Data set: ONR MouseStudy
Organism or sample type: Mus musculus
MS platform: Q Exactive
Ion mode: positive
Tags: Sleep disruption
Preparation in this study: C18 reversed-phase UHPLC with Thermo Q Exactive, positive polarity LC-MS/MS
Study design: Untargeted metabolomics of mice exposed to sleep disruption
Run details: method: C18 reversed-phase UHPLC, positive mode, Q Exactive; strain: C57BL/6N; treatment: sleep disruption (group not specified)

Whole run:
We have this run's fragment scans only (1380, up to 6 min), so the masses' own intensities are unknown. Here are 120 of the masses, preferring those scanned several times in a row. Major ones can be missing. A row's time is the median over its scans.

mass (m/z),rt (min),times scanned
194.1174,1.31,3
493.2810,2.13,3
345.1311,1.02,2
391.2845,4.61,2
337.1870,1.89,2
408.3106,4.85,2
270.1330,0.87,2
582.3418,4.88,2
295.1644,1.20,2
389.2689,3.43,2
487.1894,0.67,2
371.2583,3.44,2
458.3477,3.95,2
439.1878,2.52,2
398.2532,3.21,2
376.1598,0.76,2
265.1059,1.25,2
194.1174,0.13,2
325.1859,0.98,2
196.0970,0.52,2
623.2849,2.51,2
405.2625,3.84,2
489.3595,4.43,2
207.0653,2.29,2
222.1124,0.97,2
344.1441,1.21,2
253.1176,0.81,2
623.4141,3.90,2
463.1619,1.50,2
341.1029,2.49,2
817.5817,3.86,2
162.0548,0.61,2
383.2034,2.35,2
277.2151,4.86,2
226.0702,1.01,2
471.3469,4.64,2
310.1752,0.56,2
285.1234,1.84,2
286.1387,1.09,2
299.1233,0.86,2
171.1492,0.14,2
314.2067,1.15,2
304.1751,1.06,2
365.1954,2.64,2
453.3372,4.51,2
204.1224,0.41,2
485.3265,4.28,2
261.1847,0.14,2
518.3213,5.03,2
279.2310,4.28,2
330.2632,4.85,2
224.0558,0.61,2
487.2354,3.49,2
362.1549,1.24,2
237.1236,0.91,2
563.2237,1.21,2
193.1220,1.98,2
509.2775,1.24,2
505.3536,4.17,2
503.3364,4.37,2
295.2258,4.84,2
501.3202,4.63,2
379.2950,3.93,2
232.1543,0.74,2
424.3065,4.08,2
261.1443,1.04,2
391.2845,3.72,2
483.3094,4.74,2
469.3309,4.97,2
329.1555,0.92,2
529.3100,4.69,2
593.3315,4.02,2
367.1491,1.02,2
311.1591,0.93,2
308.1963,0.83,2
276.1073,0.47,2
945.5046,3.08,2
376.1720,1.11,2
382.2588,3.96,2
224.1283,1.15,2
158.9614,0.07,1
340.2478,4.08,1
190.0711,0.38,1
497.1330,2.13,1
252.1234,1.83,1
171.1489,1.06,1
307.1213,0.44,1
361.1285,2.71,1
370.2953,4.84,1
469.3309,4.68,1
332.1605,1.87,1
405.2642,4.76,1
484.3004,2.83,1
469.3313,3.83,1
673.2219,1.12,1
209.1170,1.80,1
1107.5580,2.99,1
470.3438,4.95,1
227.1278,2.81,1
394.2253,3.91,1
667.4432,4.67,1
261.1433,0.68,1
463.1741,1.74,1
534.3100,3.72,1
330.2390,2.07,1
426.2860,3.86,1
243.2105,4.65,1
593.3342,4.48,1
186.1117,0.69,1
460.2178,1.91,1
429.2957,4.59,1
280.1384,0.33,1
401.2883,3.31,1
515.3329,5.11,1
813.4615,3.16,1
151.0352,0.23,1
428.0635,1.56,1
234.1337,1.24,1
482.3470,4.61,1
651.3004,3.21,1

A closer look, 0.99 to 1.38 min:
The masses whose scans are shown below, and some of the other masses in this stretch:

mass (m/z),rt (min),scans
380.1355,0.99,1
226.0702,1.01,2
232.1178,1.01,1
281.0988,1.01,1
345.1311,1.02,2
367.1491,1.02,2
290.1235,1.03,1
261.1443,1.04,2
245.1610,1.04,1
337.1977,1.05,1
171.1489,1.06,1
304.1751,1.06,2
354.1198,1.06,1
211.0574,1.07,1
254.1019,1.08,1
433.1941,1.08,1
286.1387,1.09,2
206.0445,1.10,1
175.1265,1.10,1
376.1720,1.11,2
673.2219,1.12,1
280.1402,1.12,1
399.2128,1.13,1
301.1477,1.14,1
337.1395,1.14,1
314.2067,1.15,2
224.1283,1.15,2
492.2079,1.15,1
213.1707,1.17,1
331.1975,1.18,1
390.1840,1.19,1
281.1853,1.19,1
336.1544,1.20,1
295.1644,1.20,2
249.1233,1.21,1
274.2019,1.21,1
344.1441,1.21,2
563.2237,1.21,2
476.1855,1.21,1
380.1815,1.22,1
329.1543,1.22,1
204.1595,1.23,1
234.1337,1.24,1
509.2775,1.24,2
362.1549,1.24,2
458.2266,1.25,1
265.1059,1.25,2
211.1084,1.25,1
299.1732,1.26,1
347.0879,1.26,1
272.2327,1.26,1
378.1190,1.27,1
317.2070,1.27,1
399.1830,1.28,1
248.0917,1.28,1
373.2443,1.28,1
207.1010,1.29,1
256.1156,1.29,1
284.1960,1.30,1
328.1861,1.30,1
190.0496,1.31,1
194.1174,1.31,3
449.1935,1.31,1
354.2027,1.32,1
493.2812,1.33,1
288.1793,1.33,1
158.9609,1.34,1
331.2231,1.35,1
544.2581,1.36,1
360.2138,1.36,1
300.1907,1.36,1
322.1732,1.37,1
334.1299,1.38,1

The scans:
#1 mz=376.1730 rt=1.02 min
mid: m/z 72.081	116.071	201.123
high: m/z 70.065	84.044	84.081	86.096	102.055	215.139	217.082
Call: Likely formula C15H25N3O8 ([M+H]+, ion C15H26N3O8+).
Peak formulas, by exact mass:
  m/z 217.082 C8H13N2O5+
  m/z 215.139 C10H19N2O3+
  m/z 201.123 C9H17N2O3+
  m/z 116.071 C5H10NO2+
  m/z 102.055 C4H8NO2+
  m/z 86.096 C5H12N+
  m/z 84.081 C5H10N+
  m/z 84.044 C4H6NO+
  m/z 72.081 C4H10N+
  m/z 70.065 C4H8N+

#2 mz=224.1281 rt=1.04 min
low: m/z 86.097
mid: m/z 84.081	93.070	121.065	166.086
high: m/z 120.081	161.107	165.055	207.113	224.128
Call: The ion is C12H18NO3+. A better scan would help confirm this.

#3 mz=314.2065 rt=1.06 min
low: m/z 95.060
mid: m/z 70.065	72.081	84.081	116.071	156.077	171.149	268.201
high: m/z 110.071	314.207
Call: Likely formula C15H27N3O4 ([M+H]+, ion C15H28N3O4+).
Peak formulas, by exact mass:
  m/z 314.207 C15H28N3O4+ (precursor)
  m/z 268.201 C14H26N3O2+
  m/z 171.149 C9H19N2O+
  m/z 156.077 C6H10N3O2+
  m/z 116.071 C5H10NO2+
  m/z 110.071 C5H8N3+
  m/z 95.060 C5H7N2+
  m/z 84.081 C5H10N+
  m/z 72.081 C4H10N+
  m/z 70.065 C4H8N+

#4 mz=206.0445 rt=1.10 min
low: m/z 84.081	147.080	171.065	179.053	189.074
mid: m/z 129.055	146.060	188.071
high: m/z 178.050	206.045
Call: [M+H]+ of C10H7NO4, probably xanthurenic acid, O=C(O)c1cc(O)c2cccc(O)c2n1.
Peak formulas, by exact mass:
  m/z 206.045 C10H8NO4+ (precursor)
  m/z 178.050 C9H8NO3+
Ranked candidates for C10H7NO4 [M+H]+:
  xanthurenic acid, O=C(O)c1cc(O)c2cccc(O)c2n1: 73%
  something else: 27%

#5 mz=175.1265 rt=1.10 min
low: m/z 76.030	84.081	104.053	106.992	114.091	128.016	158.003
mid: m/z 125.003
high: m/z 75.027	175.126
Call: Likely formula C8H18N2S ([M+H]+, ion C8H19N2S+).
Peak formulas, by exact mass:
  m/z 175.126 C8H19N2S+ (precursor)
  m/z 75.027 C3H7S+
Ranked candidates for C8H18N2S [M+H]+:
  N-(2-methylsulfanylethyl)piperidin-4-amine, CSCCNC1CCNCC1: 39%
  something else: 61%

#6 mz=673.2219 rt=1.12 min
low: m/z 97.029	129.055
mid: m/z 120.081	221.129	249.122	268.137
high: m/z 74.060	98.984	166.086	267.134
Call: Fragments with one fitting formula: 120.081 C8H10N+, 97.029 C5H5O2+, 74.060 C3H8NO+. Possible markers: 120.081 (phenylalanine immonium).

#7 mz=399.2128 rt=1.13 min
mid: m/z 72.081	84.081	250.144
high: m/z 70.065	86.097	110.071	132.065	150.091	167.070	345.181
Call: Tentative formulas, best first: C19H31N2O7+, score 0.21. Precursor loses 3 H2O to 345.181. Fragments with one fitting formula: 150.091 C9H12NO+, 132.065 C5H10NO3+, 86.097 C5H12N+, 84.081 C5H10N+, 72.081 C4H10N+, 70.065 C4H8N+. Possible markers: 86.097 (leucine or isoleucine immonium), 84.081 (lysine or pipecolate immonium), 70.065 (proline immonium).

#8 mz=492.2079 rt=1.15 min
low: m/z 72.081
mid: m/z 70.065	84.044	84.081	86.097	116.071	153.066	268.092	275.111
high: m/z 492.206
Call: Fragments with one fitting formula: 153.066 C7H9N2O2+, 116.071 C5H10NO2+, 86.097 C5H12N+, 84.081 C5H10N+, 84.044 C4H6NO+, 72.081 C4H10N+, 70.065 C4H8N+. Possible markers: 86.097 (leucine or isoleucine immonium), 84.081 (lysine or pipecolate immonium), 84.044 (glutamate or glutamine fragment).

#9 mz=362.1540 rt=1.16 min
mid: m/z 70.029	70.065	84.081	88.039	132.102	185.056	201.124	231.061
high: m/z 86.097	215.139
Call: Likely formula C14H23N3O8 ([M+H]+, ion C14H24N3O8+).
Peak formulas, by exact mass:
  m/z 231.061 C8H11N2O6+
  m/z 215.139 C10H19N2O3+
  m/z 201.124 C9H17N2O3+
  m/z 185.056 C7H9N2O4+
  m/z 132.102 C6H14NO2+
  m/z 88.039 C3H6NO2+
  m/z 86.097 C5H12N+
  m/z 84.081 C5H10N+
  m/z 70.065 C4H8N+
  m/z 70.029 C3H4NO+
Ranked candidates for C14H23N3O8 [M+H]+:
  Asp-Asp-Leu, CC(C)CC(NC(=O)C(CC(=O)O)NC(=O)C(N)CC(=O)O)C(=O)O: 10%
  Asp-Asp-Ile, CCC(C)C(NC(=O)C(CC(=O)O)NC(=O)C(N)CC(=O)O)C(=O)O: 10%
  something else: 80%

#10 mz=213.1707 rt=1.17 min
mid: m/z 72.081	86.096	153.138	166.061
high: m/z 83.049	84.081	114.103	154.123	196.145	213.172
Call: Likely formula C10H20N4O ([M+H]+, ion C10H21N4O+).
Peak formulas, by exact mass:
  m/z 213.172 C10H21N4O+ (precursor)
  m/z 196.145 C10H18N3O+
  m/z 154.123 C9H16NO+
  m/z 153.138 C9H17N2+
  m/z 114.103 C5H12N3+
  m/z 86.096 C5H12N+
  m/z 84.081 C5H10N+
  m/z 83.049 C5H7O+
  m/z 72.081 C4H10N+
Ranked candidates for C10H20N4O [M+H]+:
  CC(C)=CC(=O)NCCCCNC(=N)N (in silico): 4%
  CC=C(C)C(=O)NCCCCNC(=N)N (in silico): 3%
  CCC=CC(=O)NCCCCNC(=N)N (in silico): 3%
  something else: 90%

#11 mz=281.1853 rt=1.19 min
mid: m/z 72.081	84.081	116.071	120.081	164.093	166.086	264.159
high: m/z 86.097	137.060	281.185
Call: Likely formula C15H24N2O3 ([M+H]+, ion C15H25N2O3+).
Peak formulas, by exact mass:
  m/z 281.185 C15H25N2O3+ (precursor)
  m/z 264.159 C15H22NO3+
  m/z 166.086 C9H12NO2+
  m/z 164.093 C9H12N2O+•
  m/z 137.060 C8H9O2+
  m/z 120.081 C8H10N+
  m/z 116.071 C5H10NO2+
  m/z 86.097 C5H12N+
  m/z 84.081 C5H10N+
  m/z 72.081 C4H10N+
Ranked candidates for C15H24N2O3 [M+H]+:
  COc1cc(CCC(=O)NCCCCCN)ccc1O (in silico): 19%
  something else: 81%

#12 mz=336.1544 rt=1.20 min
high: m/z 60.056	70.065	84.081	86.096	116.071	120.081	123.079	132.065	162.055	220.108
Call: Likely formula C16H21N3O5 ([M+H]+, ion C16H22N3O5+).
Peak formulas, by exact mass:
  m/z 220.108 C11H14N3O2+
  m/z 162.055 C9H8NO2+
  m/z 132.065 C5H10NO3+
  m/z 123.079 C6H9N3+•
  m/z 120.081 C8H10N+
  m/z 116.071 C5H10NO2+
  m/z 86.096 C5H12N+
  m/z 84.081 C5H10N+
  m/z 70.065 C4H8N+
Ranked candidates for C16H21N3O5 [M+H]+:
  NCC(=O)NC(Cc1ccccc1)C(=O)N1CC(O)CC1C(=O)O (in silico): 7%
  NC(Cc1ccccc1)C(=O)NCC(=O)N1CC(O)CC1C(=O)O (in silico): 5%
  something else: 88%

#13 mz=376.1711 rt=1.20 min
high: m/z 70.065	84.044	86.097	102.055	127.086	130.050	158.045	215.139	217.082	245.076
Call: Likely formula C15H25N3O8 ([M+H]+, ion C15H26N3O8+).
Peak formulas, by exact mass:
  m/z 245.076 C9H13N2O6+
  m/z 217.082 C8H13N2O5+
  m/z 215.139 C10H19N2O3+
  m/z 158.045 C6H8NO4+
  m/z 130.050 C5H8NO3+
  m/z 127.086 C6H11N2O+
  m/z 102.055 C4H8NO2+
  m/z 86.097 C5H12N+
  m/z 84.044 C4H6NO+
  m/z 70.065 C4H8N+

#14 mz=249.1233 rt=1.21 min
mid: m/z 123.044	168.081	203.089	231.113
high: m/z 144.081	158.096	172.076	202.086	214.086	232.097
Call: The ion is C13H17N2O3+.
Peak formulas, by exact mass:
  m/z 232.097 C13H14NO3+
  m/z 231.113 C13H15N2O2+
  m/z 214.086 C13H12NO2+
  m/z 202.086 C12H12NO2+
  m/z 172.076 C11H10NO+
  m/z 168.081 C12H10N+
  m/z 158.096 C11H12N+
  m/z 144.081 C10H10N+
  m/z 123.044 C7H7O2+

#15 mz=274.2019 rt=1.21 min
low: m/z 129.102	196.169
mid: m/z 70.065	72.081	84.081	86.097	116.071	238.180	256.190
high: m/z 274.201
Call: Likely formula C14H27NO4 ([M+H]+, ion C14H28NO4+).
Peak formulas, by exact mass:
  m/z 274.201 C14H28NO4+ (precursor)
  m/z 256.190 C14H26NO3+
  m/z 238.180 C14H24NO2+
  m/z 196.169 C12H22NO+
  m/z 116.071 C5H10NO2+
  m/z 86.097 C5H12N+
  m/z 84.081 C5H10N+
  m/z 72.081 C4H10N+
  m/z 70.065 C4H8N+

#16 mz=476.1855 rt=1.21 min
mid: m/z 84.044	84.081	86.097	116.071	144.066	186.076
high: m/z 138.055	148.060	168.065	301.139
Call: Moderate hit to (anNAM)-Ae, CC(=O)NC1C2OCC(O2)C(O)C1OC(C)C(=O)NC(C)C(=O)NC(CCC(=O)O)C(=O)O; C19H29N3O11 as [M+H]+. The formula is firmer than the structure.
Peak formulas, by exact mass:
  m/z 301.139 C13H21N2O6+
  m/z 186.076 C8H12NO4+
  m/z 168.065 C8H10NO3+
  m/z 148.060 C5H10NO4+
  m/z 144.066 C6H10NO3+
  m/z 138.055 C7H8NO2+
  m/z 116.071 C5H10NO2+
  m/z 84.081 C5H10N+

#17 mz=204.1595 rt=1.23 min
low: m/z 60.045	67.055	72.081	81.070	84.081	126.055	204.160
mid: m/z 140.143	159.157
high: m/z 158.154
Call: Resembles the [M+H]+ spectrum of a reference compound (CC(C)CC(NCC(O)C(O)CO)C(=O)O, m/z 236.1492); the precursor differs by -O2. So [M+H]+ of C10H21NO3. Most simply two oxygens fewer, position undetermined. The scaffold is a hypothesis.
Peak formulas, by exact mass:
  m/z 204.160 C10H22NO3+ (precursor)
  m/z 158.154 C9H20NO+
  m/z 140.143 C9H18N+
  m/z 72.081 C4H10N+

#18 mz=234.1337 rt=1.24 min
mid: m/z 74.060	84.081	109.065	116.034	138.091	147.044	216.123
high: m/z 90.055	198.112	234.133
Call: Likely formula C10H19NO5 ([M+H]+, ion C10H20NO5+).
Peak formulas, by exact mass:
  m/z 234.133 C10H20NO5+ (precursor)
  m/z 216.123 C10H18NO4+
  m/z 198.112 C10H16NO3+
  m/z 138.091 C8H12NO+
  m/z 116.034 C4H6NO3+
  m/z 109.065 C7H9O+
  m/z 90.055 C3H8NO2+
  m/z 84.081 C5H10N+
  m/z 74.060 C3H8NO+
Ranked candidates for C10H19NO5 [M+H]+:
  CC(O)C(C)(C)C(O)C(=O)NCCC(=O)O: 20%
  CCC(C)(CO)C(O)C(=O)NCCC(=O)O (in silico): 10%
  CC(C)(CCO)C(O)C(=O)NCCC(=O)O: 3%
  something else: 67%

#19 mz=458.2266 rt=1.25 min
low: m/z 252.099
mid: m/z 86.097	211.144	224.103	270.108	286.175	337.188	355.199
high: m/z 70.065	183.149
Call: Likely formula C19H31N5O8 ([M+H]+, ion C19H32N5O8+).
Peak formulas, by exact mass:
  m/z 337.188 C16H25N4O4+
  m/z 286.175 C13H24N3O4+
  m/z 270.108 C11H16N3O5+
  m/z 252.099 C11H14N3O4+
  m/z 224.103 C10H14N3O3+
  m/z 211.144 C11H19N2O2+
  m/z 183.149 C10H19N2O+
  m/z 86.097 C5H12N+
  m/z 70.065 C4H8N+

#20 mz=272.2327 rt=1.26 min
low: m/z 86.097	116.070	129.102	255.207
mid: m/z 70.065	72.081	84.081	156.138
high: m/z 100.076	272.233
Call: Likely formula C14H29N3O2 ([M+H]+, ion C14H30N3O2+).
Peak formulas, by exact mass:
  m/z 272.233 C14H30N3O2+ (precursor)
  m/z 255.207 C14H27N2O2+
  m/z 156.138 C9H18NO+
  m/z 129.102 C6H13N2O+
  m/z 116.070 C5H10NO2+
  m/z 100.076 C5H10NO+
  m/z 86.097 C5H12N+
  m/z 84.081 C5H10N+
  m/z 72.081 C4H10N+
  m/z 70.065 C4H8N+

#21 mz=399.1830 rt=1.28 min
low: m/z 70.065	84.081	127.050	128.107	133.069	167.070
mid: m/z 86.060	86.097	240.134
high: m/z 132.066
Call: Fragments with one fitting formula: 132.066 C5H10NO3+, 127.050 C5H7N2O2+, 86.097 C5H12N+, 86.060 C4H8NO+, 84.081 C5H10N+, 70.065 C4H8N+. Possible markers: 86.097 (leucine or isoleucine immonium).

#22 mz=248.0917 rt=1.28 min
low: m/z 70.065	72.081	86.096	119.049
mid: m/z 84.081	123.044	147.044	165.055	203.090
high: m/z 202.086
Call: Likely formula C13H13NO4 ([M+H]+, ion C13H14NO4+).
Peak formulas, by exact mass:
  m/z 202.086 C12H12NO2+
  m/z 165.055 C9H9O3+
  m/z 147.044 C9H7O2+
  m/z 123.044 C7H7O2+
  m/z 119.049 C8H7O+
  m/z 84.081 C5H10N+
  m/z 70.065 C4H8N+
Ranked candidates for C13H13NO4 [M+H]+:
  2-(but-2-ynoylamino)-3-(4-hydroxyphenyl)propanoic acid, CC#CC(=O)NC(Cc1ccc(O)cc1)C(=O)O: 40%
  something else: 60%

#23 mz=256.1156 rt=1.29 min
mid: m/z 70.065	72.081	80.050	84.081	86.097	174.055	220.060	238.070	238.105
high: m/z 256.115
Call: Comes out with scan 18, and together they fit one molecule, C10H19NO5, as [M+H]+ there and [M+Na]+ here. So this ion is probably C10H19NNaO5+.
Peak formulas, by exact mass:
  m/z 256.115 C10H19NNaO5+ (precursor)
  m/z 238.105 C10H17NNaO4+
  m/z 86.097 C5H12N+
  m/z 84.081 C5H10N+
  m/z 80.050 C5H6N+
  m/z 72.081 C4H10N+
  m/z 70.065 C4H8N+

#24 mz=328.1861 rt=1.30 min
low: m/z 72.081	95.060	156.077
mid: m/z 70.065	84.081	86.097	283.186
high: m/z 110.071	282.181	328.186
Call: Likely formula C15H25N3O5 ([M+H]+, ion C15H26N3O5+).
Peak formulas, by exact mass:
  m/z 328.186 C15H26N3O5+ (precursor)
  m/z 282.181 C14H24N3O3+
  m/z 156.077 C6H10N3O2+
  m/z 110.071 C5H8N3+
  m/z 95.060 C5H7N2+
  m/z 86.097 C5H12N+
  m/z 84.081 C5H10N+
  m/z 72.081 C4H10N+
  m/z 70.065 C4H8N+
Ranked candidates for C15H25N3O5 [M+H]+:
  O=C(CCCCCCC(O)CO)NC(Cc1cnc[nH]1)C(=O)O (in silico): 11%
  something else: 89%

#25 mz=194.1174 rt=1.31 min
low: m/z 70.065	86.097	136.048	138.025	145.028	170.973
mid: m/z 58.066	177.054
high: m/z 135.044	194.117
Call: The ion is C11H16NO2+.
Peak formulas, by exact mass:
  m/z 194.117 C11H16NO2+ (precursor)
  m/z 135.044 C8H7O2+
  m/z 86.097 C5H12N+
  m/z 70.065 C4H8N+
  m/z 58.066 C3H8N+

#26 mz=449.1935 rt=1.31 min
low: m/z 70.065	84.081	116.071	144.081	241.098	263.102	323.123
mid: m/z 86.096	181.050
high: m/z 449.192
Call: Fragments with one fitting formula: 144.081 C10H10N+, 116.071 C5H10NO2+, 86.096 C5H12N+, 84.081 C5H10N+, 70.065 C4H8N+. Possible markers: 86.096 (leucine or isoleucine immonium), 84.081 (lysine or pipecolate immonium), 70.065 (proline immonium).

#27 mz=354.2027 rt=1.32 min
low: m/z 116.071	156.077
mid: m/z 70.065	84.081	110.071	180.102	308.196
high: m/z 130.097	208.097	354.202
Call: Likely formula C17H27N3O5 ([M+H]+, ion C17H28N3O5+).
Peak formulas, by exact mass:
  m/z 354.202 C17H28N3O5+ (precursor)
  m/z 308.196 C16H26N3O3+
  m/z 208.097 C11H14NO3+
  m/z 180.102 C10H14NO2+
  m/z 156.077 C6H10N3O2+
  m/z 130.097 C5H12N3O+
  m/z 116.071 C5H10NO2+
  m/z 110.071 C5H8N3+
  m/z 84.081 C5H10N+
  m/z 70.065 C4H8N+

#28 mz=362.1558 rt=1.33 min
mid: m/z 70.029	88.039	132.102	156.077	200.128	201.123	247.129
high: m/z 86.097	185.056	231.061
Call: Likely formula C14H23N3O8 ([M+H]+, ion C14H24N3O8+).
Peak formulas, by exact mass:
  m/z 247.129 C10H19N2O5+
  m/z 231.061 C8H11N2O6+
  m/z 201.123 C9H17N2O3+
  m/z 200.128 C10H18NO3+
  m/z 185.056 C7H9N2O4+
  m/z 156.077 C6H10N3O2+
  m/z 132.102 C6H14NO2+
  m/z 88.039 C3H6NO2+
  m/z 86.097 C5H12N+
  m/z 70.029 C3H4NO+
Ranked candidates for C14H23N3O8 [M+H]+:
  Asp-Asp-Ile, CCC(C)C(NC(=O)C(CC(=O)O)NC(=O)C(N)CC(=O)O)C(=O)O: 12%
  Asp-Asp-Leu, CC(C)CC(NC(=O)C(CC(=O)O)NC(=O)C(N)CC(=O)O)C(=O)O: 11%
  something else: 77%

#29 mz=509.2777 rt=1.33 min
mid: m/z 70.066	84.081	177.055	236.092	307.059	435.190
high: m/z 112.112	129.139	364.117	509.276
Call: Likely formula C28H36N4O5 ([M+H]+, ion C28H37N4O5+). A better scan would help confirm this.
Peak formulas, by exact mass:
  m/z 509.276 C28H37N4O5+ (precursor)
  m/z 435.190 C25H27N2O5+
  m/z 364.117 C21H18NO5+
  m/z 307.059 C18H11O5+
  m/z 236.092 C12H14NO4+
  m/z 177.055 C10H9O3+
  m/z 129.139 C7H17N2+
  m/z 112.112 C7H14N+
  m/z 84.081 C5H10N+
  m/z 70.066 C4H8N+

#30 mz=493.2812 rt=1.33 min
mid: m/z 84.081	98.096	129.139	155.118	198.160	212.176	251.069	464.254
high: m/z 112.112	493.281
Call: [M+H]+ of C28H36N4O4; a weak lead is O=C1C2c3cc(ccc3OC2c2ccc(O)cc2)C2CC(O)=NCCCN1CCCCNCCCN2 or something close to it.
Peak formulas, by exact mass:
  m/z 493.281 C28H37N4O4+ (precursor)
  m/z 464.254 C27H34N3O4+
  m/z 251.069 C16H11O3+
  m/z 212.176 C11H22N3O+
  m/z 198.160 C10H20N3O+
  m/z 155.118 C8H15N2O+
  m/z 129.139 C7H17N2+
  m/z 112.112 C7H14N+
  m/z 98.096 C6H12N+
  m/z 84.081 C5H10N+
Ranked candidates for C28H36N4O4 [M+H]+:
  O=C1C2c3cc(ccc3OC2c2ccc(O)cc2)C2CC(O)=NCCCN1CCCCNCCCN2: 42%
  O=C1CC2NCCCNCCCCN(CCCN1)C(=O)C1c3c(cccc32)OC1c1ccc(O)cc1: 13%
  O=C1CC2NCCCNCCCCN(CCCN1)C(=O)C=Cc1ccc(O)c(c1)Oc1ccc2cc1: 6%
  something else: 39%

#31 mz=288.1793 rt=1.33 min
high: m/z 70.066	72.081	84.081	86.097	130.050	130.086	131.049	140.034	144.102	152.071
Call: Likely formula C14H25NO5 ([M+H]+, ion C14H26NO5+).
Peak formulas, by exact mass:
  m/z 152.071 C8H10NO2+
  m/z 144.102 C7H14NO2+
  m/z 140.034 C6H6NO3+
  m/z 131.049 C9H7O+
  m/z 130.086 C6H12NO2+
  m/z 130.050 C5H8NO3+
  m/z 86.097 C5H12N+
  m/z 84.081 C5H10N+
  m/z 72.081 C4H10N+
  m/z 70.066 C4H8N+

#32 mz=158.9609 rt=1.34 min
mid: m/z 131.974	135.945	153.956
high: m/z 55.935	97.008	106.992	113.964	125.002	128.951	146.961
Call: Reads as inorganic or metal-containing ion.

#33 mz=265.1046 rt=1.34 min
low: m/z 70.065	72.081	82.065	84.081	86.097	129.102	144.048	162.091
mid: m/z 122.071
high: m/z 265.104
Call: Fragments with one fitting formula: 129.102 C6H13N2O+, 122.071 C6H8N3+, 86.097 C5H12N+, 84.081 C5H10N+, 82.065 C5H8N+, 72.081 C4H10N+, 70.065 C4H8N+. Possible markers: 86.097 (leucine or isoleucine immonium), 84.081 (lysine or pipecolate immonium), 70.065 (proline immonium).

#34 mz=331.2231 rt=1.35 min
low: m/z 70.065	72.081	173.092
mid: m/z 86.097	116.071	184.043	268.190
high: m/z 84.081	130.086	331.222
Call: Likely formula C16H30N2O5 ([M+H]+, ion C16H31N2O5+).
Peak formulas, by exact mass:
  m/z 331.222 C16H31N2O5+ (precursor)
  m/z 268.190 C15H26NO3+
  m/z 173.092 C7H13N2O3+
  m/z 130.086 C6H12NO2+
  m/z 116.071 C5H10NO2+
  m/z 86.097 C5H12N+
  m/z 84.081 C5H10N+
  m/z 72.081 C4H10N+
  m/z 70.065 C4H8N+
Ranked candidates for C16H30N2O5 [M+H]+:
  NC(CCCCNC(=O)CCCCCCCCC(=O)O)C(=O)O (in silico): 12%
  NCCCCC(NC(=O)CCCCCCCCC(=O)O)C(=O)O (in silico): 7%
  something else: 81%

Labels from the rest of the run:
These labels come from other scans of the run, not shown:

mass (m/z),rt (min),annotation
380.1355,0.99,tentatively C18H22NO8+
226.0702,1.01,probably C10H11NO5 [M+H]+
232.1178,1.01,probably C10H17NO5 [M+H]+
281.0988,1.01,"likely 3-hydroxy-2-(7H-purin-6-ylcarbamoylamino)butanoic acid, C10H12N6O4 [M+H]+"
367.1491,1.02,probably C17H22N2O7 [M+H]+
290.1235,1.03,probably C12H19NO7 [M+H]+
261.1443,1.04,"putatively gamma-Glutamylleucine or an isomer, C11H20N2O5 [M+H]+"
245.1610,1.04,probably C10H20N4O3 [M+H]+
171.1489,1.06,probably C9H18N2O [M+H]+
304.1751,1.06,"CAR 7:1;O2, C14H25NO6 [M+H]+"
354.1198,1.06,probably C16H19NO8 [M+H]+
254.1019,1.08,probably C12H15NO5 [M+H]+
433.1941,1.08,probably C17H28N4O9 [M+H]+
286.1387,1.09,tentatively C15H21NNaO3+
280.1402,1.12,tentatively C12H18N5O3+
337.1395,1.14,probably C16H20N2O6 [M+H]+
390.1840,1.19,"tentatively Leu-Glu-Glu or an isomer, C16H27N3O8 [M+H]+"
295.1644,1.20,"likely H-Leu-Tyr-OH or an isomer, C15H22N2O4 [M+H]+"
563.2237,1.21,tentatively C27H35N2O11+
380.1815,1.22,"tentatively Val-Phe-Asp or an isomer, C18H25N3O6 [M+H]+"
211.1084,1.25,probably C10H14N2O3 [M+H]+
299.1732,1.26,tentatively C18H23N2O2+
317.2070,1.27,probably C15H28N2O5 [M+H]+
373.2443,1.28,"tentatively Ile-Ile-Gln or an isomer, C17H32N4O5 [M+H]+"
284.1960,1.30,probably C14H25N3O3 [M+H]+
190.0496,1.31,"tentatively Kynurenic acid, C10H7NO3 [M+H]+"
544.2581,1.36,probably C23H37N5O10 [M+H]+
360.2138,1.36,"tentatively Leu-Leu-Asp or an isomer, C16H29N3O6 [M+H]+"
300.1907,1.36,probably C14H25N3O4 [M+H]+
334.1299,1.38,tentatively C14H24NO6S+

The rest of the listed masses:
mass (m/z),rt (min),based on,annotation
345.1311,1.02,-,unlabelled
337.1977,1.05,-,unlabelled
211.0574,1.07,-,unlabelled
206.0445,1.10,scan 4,"likely xanthurenic acid, C10H7NO4 [M+H]+"
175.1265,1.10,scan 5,probably C8H18N2S [M+H]+
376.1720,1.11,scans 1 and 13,probably C15H25N3O8 [M+H]+
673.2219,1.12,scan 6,unlabelled
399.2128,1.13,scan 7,unlabelled
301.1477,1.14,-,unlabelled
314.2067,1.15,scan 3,probably C15H27N3O4 [M+H]+
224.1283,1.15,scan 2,probably C12H18NO3+
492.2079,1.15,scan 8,unlabelled
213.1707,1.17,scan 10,probably C10H20N4O [M+H]+
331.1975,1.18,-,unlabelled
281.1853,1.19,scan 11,probably C15H24N2O3 [M+H]+
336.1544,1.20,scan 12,probably C16H21N3O5 [M+H]+
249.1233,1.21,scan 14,C13H17N2O3+
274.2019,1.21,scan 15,probably C14H27NO4 [M+H]+
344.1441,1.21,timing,probably [M+H-H2O]+ of the molecule that gives 362.1549 (C14H23N3O8)
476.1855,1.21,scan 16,"tentatively (anNAM)-Ae or an isomer, C19H29N3O11 [M+H]+"
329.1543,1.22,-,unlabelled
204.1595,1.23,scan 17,probably C10H21NO3 [M+H]+
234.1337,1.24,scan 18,probably C10H19NO5 [M+H]+
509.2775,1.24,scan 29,probably C28H36N4O5 [M+H]+
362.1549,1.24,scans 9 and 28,probably C14H23N3O8 [M+H]+
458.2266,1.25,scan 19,probably C19H31N5O8 [M+H]+
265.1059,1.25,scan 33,unlabelled
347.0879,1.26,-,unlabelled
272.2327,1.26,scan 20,probably C14H29N3O2 [M+H]+
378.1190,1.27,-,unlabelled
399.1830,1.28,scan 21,unlabelled
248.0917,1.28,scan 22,probably C13H13NO4 [M+H]+
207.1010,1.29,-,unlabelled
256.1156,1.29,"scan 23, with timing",probably [M+Na]+ of the molecule that gives 234.1337 (C10H19NO5)
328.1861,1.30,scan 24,probably C15H25N3O5 [M+H]+
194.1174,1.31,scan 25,C11H16NO2+
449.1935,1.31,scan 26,unlabelled
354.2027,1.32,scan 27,probably C17H27N3O5 [M+H]+
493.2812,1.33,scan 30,"tentatively O=C1C2c3cc(ccc3OC2c2ccc(O)cc2)C2CC(O)=NCCCN1CCCCNCCCN2 or an isomer, C28H36N4O4 [M+H]+"
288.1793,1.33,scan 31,probably C14H25NO5 [M+H]+
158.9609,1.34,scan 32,probably an inorganic or metal-containing ion
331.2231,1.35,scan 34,probably C16H30N2O5 [M+H]+
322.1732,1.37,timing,probably [M+Na]+ of the molecule that gives 300.1907 (C14H25N3O4)

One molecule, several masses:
- At 1.24 min, 2 masses probably come from one molecule, C10H19NO5: 234.1337 [M+H]+ and 256.1156 [M+Na]+.
- At 1.24 min, 2 masses probably come from one molecule, C14H23N3O8: 362.1549 [M+H]+ and 344.1441 [M+H-H2O]+.
- At 1.36 min, 2 masses probably come from one molecule, C14H25N3O4: 300.1907 [M+H]+ and 322.1732 [M+Na]+.